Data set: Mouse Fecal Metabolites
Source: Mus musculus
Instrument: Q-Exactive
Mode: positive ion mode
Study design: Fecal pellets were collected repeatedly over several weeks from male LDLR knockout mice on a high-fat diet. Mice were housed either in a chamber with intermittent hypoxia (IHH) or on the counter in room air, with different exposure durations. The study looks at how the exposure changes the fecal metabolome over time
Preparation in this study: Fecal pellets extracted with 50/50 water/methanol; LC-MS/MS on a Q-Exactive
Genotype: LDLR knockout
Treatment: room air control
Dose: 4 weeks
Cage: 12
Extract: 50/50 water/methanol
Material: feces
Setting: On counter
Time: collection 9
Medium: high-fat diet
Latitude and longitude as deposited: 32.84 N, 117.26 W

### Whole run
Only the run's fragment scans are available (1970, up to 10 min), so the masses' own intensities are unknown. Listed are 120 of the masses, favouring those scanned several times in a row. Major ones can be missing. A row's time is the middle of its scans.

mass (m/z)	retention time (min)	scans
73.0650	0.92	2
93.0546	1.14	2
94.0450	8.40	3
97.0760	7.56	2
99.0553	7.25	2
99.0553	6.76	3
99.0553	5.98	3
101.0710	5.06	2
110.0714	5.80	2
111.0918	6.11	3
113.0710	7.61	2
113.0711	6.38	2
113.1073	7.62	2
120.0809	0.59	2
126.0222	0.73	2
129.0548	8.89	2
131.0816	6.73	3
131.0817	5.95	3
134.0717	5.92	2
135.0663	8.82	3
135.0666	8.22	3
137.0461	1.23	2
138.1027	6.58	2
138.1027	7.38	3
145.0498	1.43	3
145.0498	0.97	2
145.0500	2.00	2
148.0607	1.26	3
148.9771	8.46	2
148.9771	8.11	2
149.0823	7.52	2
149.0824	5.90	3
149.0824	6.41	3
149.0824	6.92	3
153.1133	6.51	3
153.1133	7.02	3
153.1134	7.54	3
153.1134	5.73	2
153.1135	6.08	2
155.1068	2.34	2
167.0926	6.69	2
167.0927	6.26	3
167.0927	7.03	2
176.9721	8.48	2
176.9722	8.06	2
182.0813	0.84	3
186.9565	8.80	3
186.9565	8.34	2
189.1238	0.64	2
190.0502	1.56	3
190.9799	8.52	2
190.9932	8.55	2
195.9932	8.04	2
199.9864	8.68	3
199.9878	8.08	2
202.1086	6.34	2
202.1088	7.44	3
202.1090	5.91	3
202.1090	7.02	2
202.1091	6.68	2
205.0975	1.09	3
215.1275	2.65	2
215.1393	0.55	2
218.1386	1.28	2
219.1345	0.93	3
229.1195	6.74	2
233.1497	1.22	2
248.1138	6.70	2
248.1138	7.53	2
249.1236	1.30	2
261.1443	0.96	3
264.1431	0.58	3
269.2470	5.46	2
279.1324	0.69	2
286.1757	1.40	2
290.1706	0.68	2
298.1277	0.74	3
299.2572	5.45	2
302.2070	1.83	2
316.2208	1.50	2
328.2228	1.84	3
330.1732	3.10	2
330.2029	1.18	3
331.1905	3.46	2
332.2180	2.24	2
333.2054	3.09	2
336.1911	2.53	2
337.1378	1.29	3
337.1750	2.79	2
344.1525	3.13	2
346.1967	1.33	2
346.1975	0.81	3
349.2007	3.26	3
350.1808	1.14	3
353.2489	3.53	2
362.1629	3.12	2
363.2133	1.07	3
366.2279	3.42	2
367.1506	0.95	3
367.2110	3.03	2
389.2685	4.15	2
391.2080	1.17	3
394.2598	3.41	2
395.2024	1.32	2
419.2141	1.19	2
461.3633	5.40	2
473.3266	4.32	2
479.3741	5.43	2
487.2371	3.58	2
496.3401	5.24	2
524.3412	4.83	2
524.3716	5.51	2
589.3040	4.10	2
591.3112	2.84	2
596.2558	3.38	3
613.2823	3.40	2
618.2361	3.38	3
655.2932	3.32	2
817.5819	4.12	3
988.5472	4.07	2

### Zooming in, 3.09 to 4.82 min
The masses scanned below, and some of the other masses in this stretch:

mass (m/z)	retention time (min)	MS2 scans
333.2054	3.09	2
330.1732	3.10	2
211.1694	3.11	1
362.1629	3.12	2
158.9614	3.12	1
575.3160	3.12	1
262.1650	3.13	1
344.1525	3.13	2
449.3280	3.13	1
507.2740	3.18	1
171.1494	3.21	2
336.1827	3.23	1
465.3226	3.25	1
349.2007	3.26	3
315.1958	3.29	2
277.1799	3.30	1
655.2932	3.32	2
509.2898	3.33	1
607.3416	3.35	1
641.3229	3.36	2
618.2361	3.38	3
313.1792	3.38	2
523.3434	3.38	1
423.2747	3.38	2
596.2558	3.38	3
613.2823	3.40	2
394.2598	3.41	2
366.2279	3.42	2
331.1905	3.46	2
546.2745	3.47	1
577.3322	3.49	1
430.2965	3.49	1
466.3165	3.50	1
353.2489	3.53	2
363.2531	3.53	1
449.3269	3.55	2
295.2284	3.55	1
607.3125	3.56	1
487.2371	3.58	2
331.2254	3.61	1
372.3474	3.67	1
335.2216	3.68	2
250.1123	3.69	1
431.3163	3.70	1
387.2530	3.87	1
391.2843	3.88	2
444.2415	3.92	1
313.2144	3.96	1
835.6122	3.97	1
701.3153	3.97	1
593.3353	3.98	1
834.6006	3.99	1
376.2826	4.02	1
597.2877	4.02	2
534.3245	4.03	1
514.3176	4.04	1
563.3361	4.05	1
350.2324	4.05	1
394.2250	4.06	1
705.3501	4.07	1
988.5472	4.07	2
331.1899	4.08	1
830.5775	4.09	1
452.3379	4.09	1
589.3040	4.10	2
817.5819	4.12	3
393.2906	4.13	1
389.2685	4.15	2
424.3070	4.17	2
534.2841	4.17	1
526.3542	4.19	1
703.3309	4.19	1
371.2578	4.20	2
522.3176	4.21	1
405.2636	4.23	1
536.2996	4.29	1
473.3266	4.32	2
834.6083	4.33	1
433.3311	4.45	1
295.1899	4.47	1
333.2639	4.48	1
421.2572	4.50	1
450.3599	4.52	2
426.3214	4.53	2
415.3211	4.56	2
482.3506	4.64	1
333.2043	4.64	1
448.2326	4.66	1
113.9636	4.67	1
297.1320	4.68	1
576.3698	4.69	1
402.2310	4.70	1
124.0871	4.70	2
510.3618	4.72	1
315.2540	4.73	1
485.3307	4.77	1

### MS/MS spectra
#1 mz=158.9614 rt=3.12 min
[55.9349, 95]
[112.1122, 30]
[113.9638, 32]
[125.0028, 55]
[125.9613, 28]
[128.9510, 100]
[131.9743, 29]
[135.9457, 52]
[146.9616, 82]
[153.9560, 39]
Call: Likely salt cluster ion.

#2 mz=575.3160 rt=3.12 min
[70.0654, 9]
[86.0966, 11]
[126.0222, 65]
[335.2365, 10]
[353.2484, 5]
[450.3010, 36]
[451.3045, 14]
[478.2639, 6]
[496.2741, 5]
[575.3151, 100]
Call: Fragments with one fitting formula: 86.0966 C5H12N+, 70.0654 C4H8N+. Often a marker: 86.0966 (leucine or isoleucine immonium); isomers are possible. Formula: undetermined. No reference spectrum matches.

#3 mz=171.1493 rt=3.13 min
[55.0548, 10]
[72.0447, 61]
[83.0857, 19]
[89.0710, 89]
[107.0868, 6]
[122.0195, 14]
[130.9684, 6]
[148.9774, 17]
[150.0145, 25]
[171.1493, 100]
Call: [M+H]+ of C9H18N2O; best candidate, uncertain: 3-Cyclohexyl-1,1-dimethylurea, CN(C)C(=O)NC1CCCCC1.
Structure candidates for C9H18N2O [M+H]+, most likely first: 3-Cyclohexyl-1,1-dimethylurea, CN(C)C(=O)NC1CCCCC1: 62% | other: 38%
Annotated peaks: 55.0548 = C4H7+ loss of C5H12N2O | 72.0447 = C3H6NO+ loss of C6H13N | 83.0857 = C6H11+ loss of C3H8N2O | 89.0710 = C3H9N2O+ loss of C6H10 | 171.1493 = C9H19N2O+ precursor

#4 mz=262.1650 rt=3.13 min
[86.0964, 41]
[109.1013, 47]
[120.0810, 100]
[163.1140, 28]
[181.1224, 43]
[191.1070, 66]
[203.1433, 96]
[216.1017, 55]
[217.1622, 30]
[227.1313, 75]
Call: Composition C12H24NO5+; not identified further. This scan alone may not settle the call.

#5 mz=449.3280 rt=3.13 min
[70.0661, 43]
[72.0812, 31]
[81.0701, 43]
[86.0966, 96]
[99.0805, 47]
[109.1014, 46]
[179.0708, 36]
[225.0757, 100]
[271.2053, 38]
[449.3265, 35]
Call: Fragments with one fitting formula: 109.1014 C8H13+, 86.0966 C5H12N+, 81.0701 C6H9+, 72.0812 C4H10N+, 70.0661 C4H8N+. Often a marker: 86.0966 (leucine or isoleucine immonium), 70.0661 (proline immonium); isomers are possible. Formula: undetermined. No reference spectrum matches.

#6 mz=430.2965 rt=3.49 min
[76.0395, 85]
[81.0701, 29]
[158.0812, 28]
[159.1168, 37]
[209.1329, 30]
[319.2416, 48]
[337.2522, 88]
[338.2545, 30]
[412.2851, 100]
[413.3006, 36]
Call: Composition C26H40NO4+; not identified further. Likely class: Steroids and steroid derivatives.
Annotated peaks: 76.0395 = C2H6NO2+ | 81.0701 = C6H9+ | 158.0812 = C7H12NO3+ | 159.1168 = C12H15+ | 209.1329 = C16H17+ | 319.2416 = C24H31+ | 337.2522 = C24H33O+ loss of C2H7NO3 | 412.2851 = C26H38NO3+ loss of H2O

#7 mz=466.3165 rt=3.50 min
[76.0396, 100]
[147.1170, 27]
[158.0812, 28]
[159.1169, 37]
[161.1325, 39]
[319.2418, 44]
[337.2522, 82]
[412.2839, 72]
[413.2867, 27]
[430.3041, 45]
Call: [M+H]+ of C26H43NO6; best candidate, uncertain: glycohyocholic acid, CC(CCC(=O)NCC(=O)O)C1CCC2C3C(O)C(O)C4CC(O)CCC4(C)C3CCC12C. Likely class: Steroids and steroid derivatives.
Structure candidates for C26H43NO6 [M+H]+, most likely first: glycohyocholic acid, CC(CCC(=O)NCC(=O)O)C1CCC2C3C(O)C(O)C4CC(O)CCC4(C)C3CCC12C: 65% | other: 35%
Annotated peaks: 76.0396 = C2H6NO2+ | 147.1170 = C11H15+ | 158.0812 = C7H12NO3+ | 159.1169 = C12H15+ | 161.1325 = C12H17+ | 319.2418 = C24H31+ | 337.2522 = C24H33O+ | 412.2839 = C26H38NO3+ loss of 3 H2O

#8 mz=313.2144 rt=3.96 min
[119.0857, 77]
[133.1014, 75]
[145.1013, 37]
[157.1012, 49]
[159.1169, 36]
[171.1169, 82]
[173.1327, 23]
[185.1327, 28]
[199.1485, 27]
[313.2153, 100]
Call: Best ion formula, uncertain: C21H29O2+.
Annotated peaks: 119.0857 = C9H11+ loss of C12H18O2 | 133.1014 = C10H13+ loss of C11H16O2 | 145.1013 = C11H13+ loss of C10H16O2 | 157.1012 = C12H13+ loss of C9H16O2 | 159.1169 = C12H15+ loss of C9H14O2 | 171.1169 = C13H15+ loss of C8H14O2 | 173.1327 = C13H17+ loss of C8H12O2 | 185.1327 = C14H17+ loss of C7H12O2 | 199.1485 = C15H19+ loss of C6H10O2 | 313.2153 = C21H29O2+ precursor

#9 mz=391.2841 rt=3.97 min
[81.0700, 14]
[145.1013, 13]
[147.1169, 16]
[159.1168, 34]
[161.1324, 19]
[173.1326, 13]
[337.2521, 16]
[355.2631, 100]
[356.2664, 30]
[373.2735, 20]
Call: [M+H-H2O]+ of C24H40O5; probably cholic acid, CC(CCC(=O)O)C1CCC2C3C(O)CC4CC(O)CCC4(C)C3CC(O)C12C or a near isomer.
Structure candidates, most likely first: cholic acid, CC(CCC(=O)O)C1CCC2C3C(O)CC4CC(O)CCC4(C)C3CC(O)C12C as [M+H-H2O]+: 35% | CC(CCC(=O)O)C1CCC2C3CCC4CC(O)CCC4(C)C34OC4CC12C as [M+H]+: 4% | 3beta-Hydroxy-11-oxo-5beta-cholan-24-oic Acid, CC(CCC(=O)O)C1CCC2C3CCC4CC(O)CCC4(C)C3C(=O)CC12C as [M+H]+: 4% | CC(CCC(=O)O)C1CCC2C3C(O)CC4CC(O)CCC4(C)C3C(O)CC12C as [M+H-H2O]+: 4% | 3alpha,12alpha,15alpha-Trihydroxy-5beta-cholan-24-oic Acid, CC(CCC(=O)O)C1CC(O)C2C3CCC4CC(O)CCC4(C)C3CC(O)C12C as [M+H-H2O]+: 4% | other: 49%
Annotated peaks: 81.0700 = C6H9+ | 145.1013 = C11H13+ | 147.1169 = C11H15+ | 159.1168 = C12H15+ | 161.1324 = C12H17+ | 173.1326 = C13H17+ | 337.2521 = C24H33O+ loss of 3 H2O | 355.2631 = C24H35O2+ loss of 2 H2O | 373.2735 = C24H37O3+ loss of H2O

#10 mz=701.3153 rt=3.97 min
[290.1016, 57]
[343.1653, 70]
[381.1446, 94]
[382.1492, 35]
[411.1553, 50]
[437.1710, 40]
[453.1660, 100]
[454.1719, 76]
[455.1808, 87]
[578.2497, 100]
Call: C38H45N4O9+; most likely C38H44N4O9 as [M+H]+. No structure assigned.
Structure candidates for C38H44N4O9 [M+H]+, most likely first: C=CC1=C(C)C(Cc2[nH]c(C3c4[nH]c(Cc5[nH]c(C=O)c(C)c5CCOC(=O)CC)c(C)c4C(=O)C3C(=O)OC)c(CCC(=O)O)c2C)NC1=O (in silico): 13% | other: 87%
Annotated peaks: 290.1016 = C15H16NO5+ | 343.1653 = C19H23N2O4+ | 381.1446 = C21H21N2O5+ | 411.1553 = C22H23N2O6+ | 437.1710 = C24H25N2O6+ | 453.1660 = C24H25N2O7+ | 455.1808 = C24H27N2O7+ | 578.2497 = C31H36N3O8+ loss of C7H9NO

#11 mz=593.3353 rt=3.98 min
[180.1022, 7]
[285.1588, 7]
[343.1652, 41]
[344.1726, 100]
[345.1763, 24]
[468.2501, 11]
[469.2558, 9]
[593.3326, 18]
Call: C33H45N4O6+; most likely C33H44N4O6 as [M+H]+. No structure assigned. Likely class: Tetrapyrroles and derivatives.
Structure candidates for C33H44N4O6 [M+H]+, most likely first: CCC1=C(C)C(Cc2[nH]c(C=C3N=C(CC4NC(=O)C(C)C4CC)C(C)=C3CCC(=O)O)c(CCC(=O)O)c2C)NC1=O (in silico): 16% | other: 84%
Annotated peaks: 180.1022 = C10H14NO2+ | 285.1588 = C17H21N2O2+ | 343.1652 = C19H23N2O4+ | 344.1726 = C19H24N2O4+• | 468.2501 = C26H34N3O5+ loss of C7H11NO | 593.3326 = C33H45N4O6+ precursor

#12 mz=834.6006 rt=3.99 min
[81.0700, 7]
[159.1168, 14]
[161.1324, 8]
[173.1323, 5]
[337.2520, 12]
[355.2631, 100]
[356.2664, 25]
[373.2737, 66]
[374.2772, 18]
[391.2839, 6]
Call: Fragments with one fitting formula: 173.1323 C13H17+, 161.1324 C12H17+, 159.1168 C12H15+, 81.0700 C6H9+. Formula: undetermined. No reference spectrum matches.

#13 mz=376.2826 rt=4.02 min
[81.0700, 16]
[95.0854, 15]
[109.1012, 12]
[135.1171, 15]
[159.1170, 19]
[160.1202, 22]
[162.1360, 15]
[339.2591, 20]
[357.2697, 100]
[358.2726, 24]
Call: Best ion formula, uncertain: C23H38NO3+.

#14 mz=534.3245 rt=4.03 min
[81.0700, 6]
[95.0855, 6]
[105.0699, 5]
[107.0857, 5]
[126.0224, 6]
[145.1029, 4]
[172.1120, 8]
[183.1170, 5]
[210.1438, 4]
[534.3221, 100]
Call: Fragments with one fitting formula: 172.1120 C12H14N+, 107.0857 C8H11+, 105.0699 C8H9+, 95.0855 C7H11+, 81.0700 C6H9+. Formula: undetermined. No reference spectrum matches.

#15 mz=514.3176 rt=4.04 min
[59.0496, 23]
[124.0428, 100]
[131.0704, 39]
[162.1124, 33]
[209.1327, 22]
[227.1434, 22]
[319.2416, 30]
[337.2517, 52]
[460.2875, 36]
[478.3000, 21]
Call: Best ion formula, uncertain: C27H48NO6S+.
Structure candidates for C27H47NO6S [M+H]+, most likely first: CC(CCC(=O)NCCS(C)(=O)=O)C1CCC2C3C(O)C(O)C4CC(O)CCC4(C)C3CCC12C (in silico): 12% | other: 88%
Annotated peaks: 59.0496 = C3H7O+ | 124.0428 = C3H10NO2S+ | 131.0704 = C6H11O3+ | 162.1124 = C7H16NO3+ | 209.1327 = C16H17+ | 227.1434 = C16H19O+ | 319.2416 = C24H31+ | 337.2517 = C24H33O+ | 460.2875 = C27H42NO3S+ loss of 3 H2O | 478.3000 = C27H44NO4S+ loss of 2 H2O

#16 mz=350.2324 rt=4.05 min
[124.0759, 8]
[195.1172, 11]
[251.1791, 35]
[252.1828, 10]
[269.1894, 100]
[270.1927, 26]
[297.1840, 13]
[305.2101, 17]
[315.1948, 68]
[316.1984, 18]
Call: Tentatively CC(C)(O)c1ccc2c(c1)C(O)CC1C(C)(C(=O)O)CCCC21C or a related isomer (C20H28O4, [M+NH4]+).
Structure candidates for C20H28O4 [M+NH4]+, most likely first: CC(C)(O)c1ccc2c(c1)C(O)CC1C(C)(C(=O)O)CCCC21C: 28% | CC(CO)c1ccc2c(c1)C(O)CC1C(C)(C(=O)O)CCCC21C: 12% | 1beta,7beta-Dihydroxydehydroabietic acid, CC(C)c1ccc2c(c1)C(O)CC1C(C)(C(=O)O)CCC(O)C21C: 5% | CC(C)(O)c1ccc2c(c1)CCC1C(C)(C(=O)O)CCC(O)C21C: 3% | CC(O)(CO)c1ccc2c(c1)CCC1C(C)(C(=O)O)CCCC21C: 3% | other: 49%
Annotated peaks: 251.1791 = C19H23+ | 269.1894 = C19H25O+ | 297.1840 = C20H25O2+ loss of 2 H2O + NH3 | 305.2101 = C19H29O3+ loss of CH3NO | 315.1948 = C20H27O3+ loss of H2O + NH3

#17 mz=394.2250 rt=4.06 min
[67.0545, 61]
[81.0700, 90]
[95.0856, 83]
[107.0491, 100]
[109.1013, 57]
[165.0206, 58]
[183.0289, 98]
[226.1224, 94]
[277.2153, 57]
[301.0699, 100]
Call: C18H36NO6S+; most likely C18H32O6S as [M+NH4]+. No structure assigned. This scan alone may not settle the call.
Annotated peaks: 67.0545 = C5H7+ | 81.0700 = C6H9+ | 95.0856 = C7H11+ | 107.0491 = C7H7O+ | 109.1013 = C8H13+ | 183.0289 = C8H7O5+

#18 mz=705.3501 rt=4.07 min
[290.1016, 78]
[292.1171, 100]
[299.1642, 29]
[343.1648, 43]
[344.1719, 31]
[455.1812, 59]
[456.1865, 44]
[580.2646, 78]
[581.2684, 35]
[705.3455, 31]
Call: Formula: undetermined. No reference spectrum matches.

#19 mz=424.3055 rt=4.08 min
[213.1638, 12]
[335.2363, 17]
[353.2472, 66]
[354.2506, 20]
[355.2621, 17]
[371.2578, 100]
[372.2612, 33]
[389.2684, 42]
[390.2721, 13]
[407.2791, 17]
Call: [M+NH4]+ of C24H38O5; probably 3-alpha-7-beta-12-keto, CC(CCC(=O)O)C1CCC2C3C(O)CC4CC(O)CCC4(C)C3CC(=O)C12C or a near isomer.
Structure candidates for C24H38O5 [M+NH4]+, most likely first: 3-alpha-7-beta-12-keto, CC(CCC(=O)O)C1CCC2C3C(O)CC4CC(O)CCC4(C)C3CC(=O)C12C: 46% | CC(CCC(=O)O)C1CCC2C3C(=O)C(O)C4CC(O)CCC4(C)C3CCC12C: 5% | 3alpha,12beta-Dihydroxy-11-oxo-5beta-cholan-24-oic Acid, CC(CCC(=O)O)C1CCC2C3CCC4CC(O)CCC4(C)C3C(=O)C(O)C12C: 4% | CC(CCC(=O)O)C1CCC2C3OC(=O)CC4CC(O)CCC4(C)C3CCC12C: 3% | CC(CCC(=O)O)C1CC(=O)C2C3CCC4CC(O)CCC4(C)C3CC(O)C12C: 3% | other: 39%
Annotated peaks: 213.1638 = C16H21+ | 335.2363 = C24H31O+ | 353.2472 = C24H33O2+ | 371.2578 = C24H35O3+ loss of 2 H2O + NH3 | 389.2684 = C24H37O4+ loss of H2O + NH3 | 407.2791 = C24H39O5+ loss of NH3

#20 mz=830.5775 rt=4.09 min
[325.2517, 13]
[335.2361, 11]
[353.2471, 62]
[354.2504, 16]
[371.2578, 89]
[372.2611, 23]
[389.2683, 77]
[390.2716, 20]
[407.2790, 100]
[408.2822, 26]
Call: [2M+NH4]+ of C24H38O5; probably 3-Dehydrocholic acid, CC(CCC(=O)O)C1CCC2C3C(O)CC4CC(=O)CCC4(C)C3CC(O)C12C or a near isomer. This ion alone may not settle the call.
Annotated peaks: 325.2517 = C23H33O+ | 335.2361 = C24H31O+ | 353.2471 = C24H33O2+ | 371.2578 = C24H35O3+ | 389.2683 = C24H37O4+ | 407.2790 = C24H39O5+

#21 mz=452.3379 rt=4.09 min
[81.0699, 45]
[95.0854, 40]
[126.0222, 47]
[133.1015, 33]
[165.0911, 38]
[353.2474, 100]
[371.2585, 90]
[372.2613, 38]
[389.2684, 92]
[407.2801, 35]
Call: Best ion formula, uncertain: C26H46NO5+.
Annotated peaks: 81.0699 = C6H9+ | 95.0854 = C7H11+ | 133.1015 = C10H13+ | 165.0911 = C10H13O2+ | 353.2474 = C24H33O2+ | 371.2585 = C24H35O3+ | 389.2684 = C24H37O4+ | 407.2801 = C24H39O5+ loss of C2H7N

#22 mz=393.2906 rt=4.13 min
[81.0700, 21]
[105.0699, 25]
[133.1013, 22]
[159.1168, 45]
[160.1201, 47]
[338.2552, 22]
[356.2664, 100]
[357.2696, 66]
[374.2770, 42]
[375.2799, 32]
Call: Precursor loses H2O to 375.2799, 2 H2O to 357.2696. Fragments with one fitting formula: 159.1168 C12H15+, 133.1013 C10H13+, 105.0699 C8H9+, 81.0700 C6H9+. Formula: undetermined. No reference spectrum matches.

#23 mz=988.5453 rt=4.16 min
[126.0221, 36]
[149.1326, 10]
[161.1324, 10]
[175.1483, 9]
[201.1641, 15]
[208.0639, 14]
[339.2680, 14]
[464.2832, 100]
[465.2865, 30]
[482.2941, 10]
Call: Fragments with one fitting formula: 161.1324 C12H17+, 149.1326 C11H17+. Formula: undetermined. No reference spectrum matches.

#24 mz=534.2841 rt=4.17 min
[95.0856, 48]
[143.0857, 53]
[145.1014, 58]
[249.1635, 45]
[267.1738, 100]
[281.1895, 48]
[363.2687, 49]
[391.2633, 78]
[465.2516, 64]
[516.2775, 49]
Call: Fragments with one fitting formula: 145.1014 C11H13+, 143.0857 C11H11+, 95.0856 C7H11+. Formula candidates: C25H45NO9P+ 0.26; C32H40NO6+ 0.19. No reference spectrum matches.

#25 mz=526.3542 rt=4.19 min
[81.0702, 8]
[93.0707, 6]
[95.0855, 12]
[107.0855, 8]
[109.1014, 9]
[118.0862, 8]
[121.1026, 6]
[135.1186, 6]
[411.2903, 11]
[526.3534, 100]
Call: Best ion formula, uncertain: C32H48NO5+. This ion alone may not settle the call.
Annotated peaks: 81.0702 = C6H9+ | 93.0707 = C7H9+ | 95.0855 = C7H11+ | 107.0855 = C8H11+ | 109.1014 = C8H13+ | 118.0862 = C5H12NO2+ | 411.2903 = C27H39O3+ loss of C5H9NO2 | 526.3534 = C32H48NO5+ precursor

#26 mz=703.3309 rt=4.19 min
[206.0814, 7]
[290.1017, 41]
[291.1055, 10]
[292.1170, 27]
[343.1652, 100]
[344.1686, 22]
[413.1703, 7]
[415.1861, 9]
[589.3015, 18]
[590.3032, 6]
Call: Best ion formula, uncertain: C38H47N4O9+. This scan alone may not settle the call.
Annotated peaks: 206.0814 = C11H12NO3+ | 290.1017 = C15H16NO5+ | 343.1652 = C19H23N2O4+ | 413.1703 = C22H25N2O6+ | 415.1861 = C22H27N2O6+ | 589.3015 = C33H41N4O6+ loss of C5H6O3

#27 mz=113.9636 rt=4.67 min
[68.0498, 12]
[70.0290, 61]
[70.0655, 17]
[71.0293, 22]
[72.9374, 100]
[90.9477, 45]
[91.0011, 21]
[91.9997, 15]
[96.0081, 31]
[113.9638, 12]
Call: Likely iron adduct ion: FeC2H4NO+.

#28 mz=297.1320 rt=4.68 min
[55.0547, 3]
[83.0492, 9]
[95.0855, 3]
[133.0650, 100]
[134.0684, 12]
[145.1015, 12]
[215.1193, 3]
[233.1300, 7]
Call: C15H21O6+; most likely C15H20O6 as [M+H]+. No structure assigned.
Annotated peaks: 83.0492 = C5H7O+ | 133.0650 = C9H9O+ loss of C6H12O5 | 145.1015 = C11H13+ loss of C4H8O6

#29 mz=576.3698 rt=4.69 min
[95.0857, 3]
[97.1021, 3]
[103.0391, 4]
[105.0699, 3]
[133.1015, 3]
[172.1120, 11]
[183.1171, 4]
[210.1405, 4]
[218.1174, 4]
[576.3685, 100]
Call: Fragments with one fitting formula: 172.1120 C12H14N+, 133.1015 C10H13+, 105.0699 C8H9+, 103.0391 C4H7O3+, 97.1021 C7H13+, 95.0857 C7H11+. Formula: undetermined. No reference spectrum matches.

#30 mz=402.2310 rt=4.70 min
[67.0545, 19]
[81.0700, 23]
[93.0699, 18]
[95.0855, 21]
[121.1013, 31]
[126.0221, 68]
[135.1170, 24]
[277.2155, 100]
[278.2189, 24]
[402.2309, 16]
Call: A weak lead: FA 18:3;O amide of taurine, C20H35NO5S, [M+H]+.
Annotated peaks: 67.0545 = C5H7+ | 81.0700 = C6H9+ | 93.0699 = C7H9+ | 95.0855 = C7H11+ | 121.1013 = C9H13+ | 126.0221 = C2H8NO3S+ | 135.1170 = C10H15+ | 277.2155 = C18H29O2+ loss of C2H7NO3S | 402.2309 = C20H36NO5S+ precursor

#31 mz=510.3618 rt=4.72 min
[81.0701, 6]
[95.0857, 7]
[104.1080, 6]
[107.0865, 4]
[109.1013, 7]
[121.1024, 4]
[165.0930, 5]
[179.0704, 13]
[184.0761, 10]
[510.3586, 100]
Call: Fragments with one fitting formula: 109.1013 C8H13+, 107.0865 C8H11+, 104.1080 C5H14NO+, 95.0857 C7H11+, 81.0701 C6H9+. Often a marker: 104.1080 (choline); isomers are possible. Formula: undetermined. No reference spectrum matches.

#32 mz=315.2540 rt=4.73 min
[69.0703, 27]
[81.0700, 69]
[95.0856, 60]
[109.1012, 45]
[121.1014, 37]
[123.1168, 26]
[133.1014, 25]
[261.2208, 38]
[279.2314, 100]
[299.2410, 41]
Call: C18H35O4+; most likely C18H34O4 as [M+H]+. No structure assigned.
Structure candidates for C18H34O4 [M+H]+, most likely first: 18-hydroxy-(9,10)-epoxy-octadecanoate, O=C(O)CCCCCCCC1OC1CCCCCCCCO: 10% | other: 90%
Annotated peaks: 69.0703 = C5H9+ | 81.0700 = C6H9+ | 95.0856 = C7H11+ | 109.1012 = C8H13+ | 121.1014 = C9H13+ | 123.1168 = C9H15+ loss of C9H20O4 | 133.1014 = C10H13+ | 261.2208 = C18H29O+ loss of 3 H2O | 279.2314 = C18H31O2+ loss of 2 H2O

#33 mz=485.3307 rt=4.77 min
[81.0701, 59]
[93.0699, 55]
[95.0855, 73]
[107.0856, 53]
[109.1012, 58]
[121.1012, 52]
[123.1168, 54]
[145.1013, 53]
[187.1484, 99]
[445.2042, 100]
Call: Fragments with one fitting formula: 145.1013 C11H13+, 123.1168 C9H15+, 121.1012 C9H13+, 109.1012 C8H13+, 107.0856 C8H11+, 95.0855 C7H11+, 93.0699 C7H9+, 81.0701 C6H9+. Formula: undetermined. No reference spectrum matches.

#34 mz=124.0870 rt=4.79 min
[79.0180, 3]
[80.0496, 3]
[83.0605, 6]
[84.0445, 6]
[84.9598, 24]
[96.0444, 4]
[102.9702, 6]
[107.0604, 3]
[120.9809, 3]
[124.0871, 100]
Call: Composition C6H10N3+; not identified further. This scan alone may not settle the call.

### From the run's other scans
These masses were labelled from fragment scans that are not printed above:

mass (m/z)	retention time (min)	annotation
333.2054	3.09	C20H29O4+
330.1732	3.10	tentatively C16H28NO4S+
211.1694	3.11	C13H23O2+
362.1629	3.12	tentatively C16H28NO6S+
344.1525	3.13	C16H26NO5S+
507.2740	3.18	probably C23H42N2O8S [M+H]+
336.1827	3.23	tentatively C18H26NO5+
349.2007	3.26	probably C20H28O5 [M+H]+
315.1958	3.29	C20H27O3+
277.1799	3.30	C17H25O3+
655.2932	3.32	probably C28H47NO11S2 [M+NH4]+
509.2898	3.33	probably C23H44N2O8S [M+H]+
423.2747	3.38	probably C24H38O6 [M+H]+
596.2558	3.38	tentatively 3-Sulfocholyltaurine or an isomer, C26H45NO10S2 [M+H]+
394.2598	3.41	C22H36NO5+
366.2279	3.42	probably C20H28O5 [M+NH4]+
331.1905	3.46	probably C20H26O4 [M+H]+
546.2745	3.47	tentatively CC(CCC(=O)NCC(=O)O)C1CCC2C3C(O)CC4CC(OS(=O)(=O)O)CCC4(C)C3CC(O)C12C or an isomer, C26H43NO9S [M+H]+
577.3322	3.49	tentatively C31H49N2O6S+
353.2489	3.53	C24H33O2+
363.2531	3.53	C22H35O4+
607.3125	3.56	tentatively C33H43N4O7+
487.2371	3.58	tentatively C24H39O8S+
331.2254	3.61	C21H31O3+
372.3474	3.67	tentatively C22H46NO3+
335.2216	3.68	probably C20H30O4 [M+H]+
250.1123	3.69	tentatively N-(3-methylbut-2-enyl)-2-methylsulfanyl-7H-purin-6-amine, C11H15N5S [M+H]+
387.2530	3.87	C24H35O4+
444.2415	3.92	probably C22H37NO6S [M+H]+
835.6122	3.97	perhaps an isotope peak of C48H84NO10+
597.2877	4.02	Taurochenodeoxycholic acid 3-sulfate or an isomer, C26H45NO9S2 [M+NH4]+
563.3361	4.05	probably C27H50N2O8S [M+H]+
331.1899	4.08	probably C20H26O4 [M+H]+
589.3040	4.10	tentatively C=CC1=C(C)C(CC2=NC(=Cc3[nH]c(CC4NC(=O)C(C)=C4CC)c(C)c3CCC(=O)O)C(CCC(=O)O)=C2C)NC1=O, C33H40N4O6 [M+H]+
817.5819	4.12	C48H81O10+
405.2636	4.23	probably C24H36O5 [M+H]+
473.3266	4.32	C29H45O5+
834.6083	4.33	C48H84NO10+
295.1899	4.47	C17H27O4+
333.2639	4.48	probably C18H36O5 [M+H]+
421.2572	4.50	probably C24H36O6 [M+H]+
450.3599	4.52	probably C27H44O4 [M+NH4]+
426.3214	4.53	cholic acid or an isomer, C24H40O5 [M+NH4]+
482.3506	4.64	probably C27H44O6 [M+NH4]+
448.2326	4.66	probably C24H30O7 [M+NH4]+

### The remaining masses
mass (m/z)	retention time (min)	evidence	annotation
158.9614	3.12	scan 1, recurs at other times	probably a salt cluster ion (perhaps background, or a peak's tail)
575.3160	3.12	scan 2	no label
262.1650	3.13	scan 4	probably C12H24NO5+
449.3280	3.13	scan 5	no label
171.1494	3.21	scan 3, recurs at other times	tentatively 3-Cyclohexyl-1,1-dimethylurea, C9H18N2O [M+H]+ (perhaps background, or a peak's tail)
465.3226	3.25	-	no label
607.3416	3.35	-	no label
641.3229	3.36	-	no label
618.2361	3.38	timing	probably [M+Na]+ of the molecule that gives 596.2558 (tentatively 3-Sulfocholyltaurine or an isomer)
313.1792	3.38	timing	probably [M+H-H2O]+ of the molecule that gives 331.1905 (C20H26O4)
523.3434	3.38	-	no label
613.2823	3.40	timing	probably [M+NH4]+ of the molecule that gives 596.2558 (tentatively 3-Sulfocholyltaurine or an isomer)
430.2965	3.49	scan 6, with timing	probably [M+H-2H2O]+ of the molecule that gives 466.3165 (tentatively glycohyocholic acid)
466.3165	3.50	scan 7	tentatively glycohyocholic acid, C26H43NO6 [M+H]+
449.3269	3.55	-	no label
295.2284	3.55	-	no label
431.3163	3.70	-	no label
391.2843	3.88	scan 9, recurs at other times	likely cholic acid or an isomer, C24H40O5 [M+H-H2O]+ (perhaps background, or a peak's tail)
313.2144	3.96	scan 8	tentatively C21H29O2+
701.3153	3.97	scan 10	probably C38H44N4O9 [M+H]+
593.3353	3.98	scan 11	probably C33H44N4O6 [M+H]+
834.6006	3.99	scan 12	no label
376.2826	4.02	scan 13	tentatively C23H38NO3+
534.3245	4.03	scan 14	no label
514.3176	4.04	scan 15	tentatively C27H48NO6S+
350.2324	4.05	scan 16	tentatively CC(C)(O)c1ccc2c(c1)C(O)CC1C(C)(C(=O)O)CCCC21C or an isomer, C20H28O4 [M+NH4]+
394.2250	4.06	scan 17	probably C18H32O6S [M+NH4]+
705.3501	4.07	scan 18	no label
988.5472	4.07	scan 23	no label
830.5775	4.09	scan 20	likely 3-Dehydrocholic acid or an isomer, C24H38O5 [2M+NH4]+
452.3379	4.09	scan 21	tentatively C26H46NO5+
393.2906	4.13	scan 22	no label
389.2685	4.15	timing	probably [M+H-H2O]+ of the molecule that gives 424.3070 (likely 3-alpha-7-beta-12-keto or an isomer)
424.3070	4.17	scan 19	likely 3-alpha-7-beta-12-keto or an isomer, C24H38O5 [M+NH4]+
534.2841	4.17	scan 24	no label
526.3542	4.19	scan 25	tentatively C32H48NO5+
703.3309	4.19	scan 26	tentatively C38H47N4O9+
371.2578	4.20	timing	probably [M+H-2H2O]+ of the molecule that gives 424.3070 (likely 3-alpha-7-beta-12-keto or an isomer)
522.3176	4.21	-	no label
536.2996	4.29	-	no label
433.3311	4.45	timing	probably [M+H]+ of the molecule that gives 450.3599 (C27H44O4)
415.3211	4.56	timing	probably [M+H-H2O]+ of the molecule that gives 450.3599 (C27H44O4)
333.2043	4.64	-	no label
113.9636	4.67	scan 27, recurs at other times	probably an iron adduct ion (perhaps background, or a peak's tail)
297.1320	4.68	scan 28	probably C15H20O6 [M+H]+
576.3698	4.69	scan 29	no label
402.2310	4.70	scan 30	tentatively FA 18:3;O amide of taurine, C20H35NO5S [M+H]+
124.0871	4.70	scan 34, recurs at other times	probably C6H10N3+ (perhaps background, or a peak's tail)
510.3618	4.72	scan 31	no label
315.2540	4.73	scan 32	probably C18H34O4 [M+H]+
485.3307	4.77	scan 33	no label

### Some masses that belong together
- At 3.38 min, 3 masses probably come from one molecule, tentatively 3-Sulfocholyltaurine or an isomer (C26H45NO10S2): 596.2558 [M+H]+, 618.2361 [M+Na]+ and 613.2823 [M+NH4]+.
- At 3.46 min, 2 masses probably come from one molecule, C20H26O4: 331.1905 [M+H]+ and 313.1792 [M+H-H2O]+.
- At 3.50 min, 2 masses probably come from one molecule, tentatively glycohyocholic acid (C26H43NO6): 466.3165 [M+H]+ and 430.2965 [M+H-2H2O]+.
- At 4.17 min, 3 masses probably come from one molecule, likely 3-alpha-7-beta-12-keto or an isomer (C24H38O5): 424.3070 [M+NH4]+, 389.2685 [M+H-H2O]+ and 371.2578 [M+H-2H2O]+.
- At 4.52 min, 3 masses probably come from one molecule, C27H44O4: 450.3599 [M+NH4]+, 433.3311 [M+H]+ and 415.3211 [M+H-H2O]+.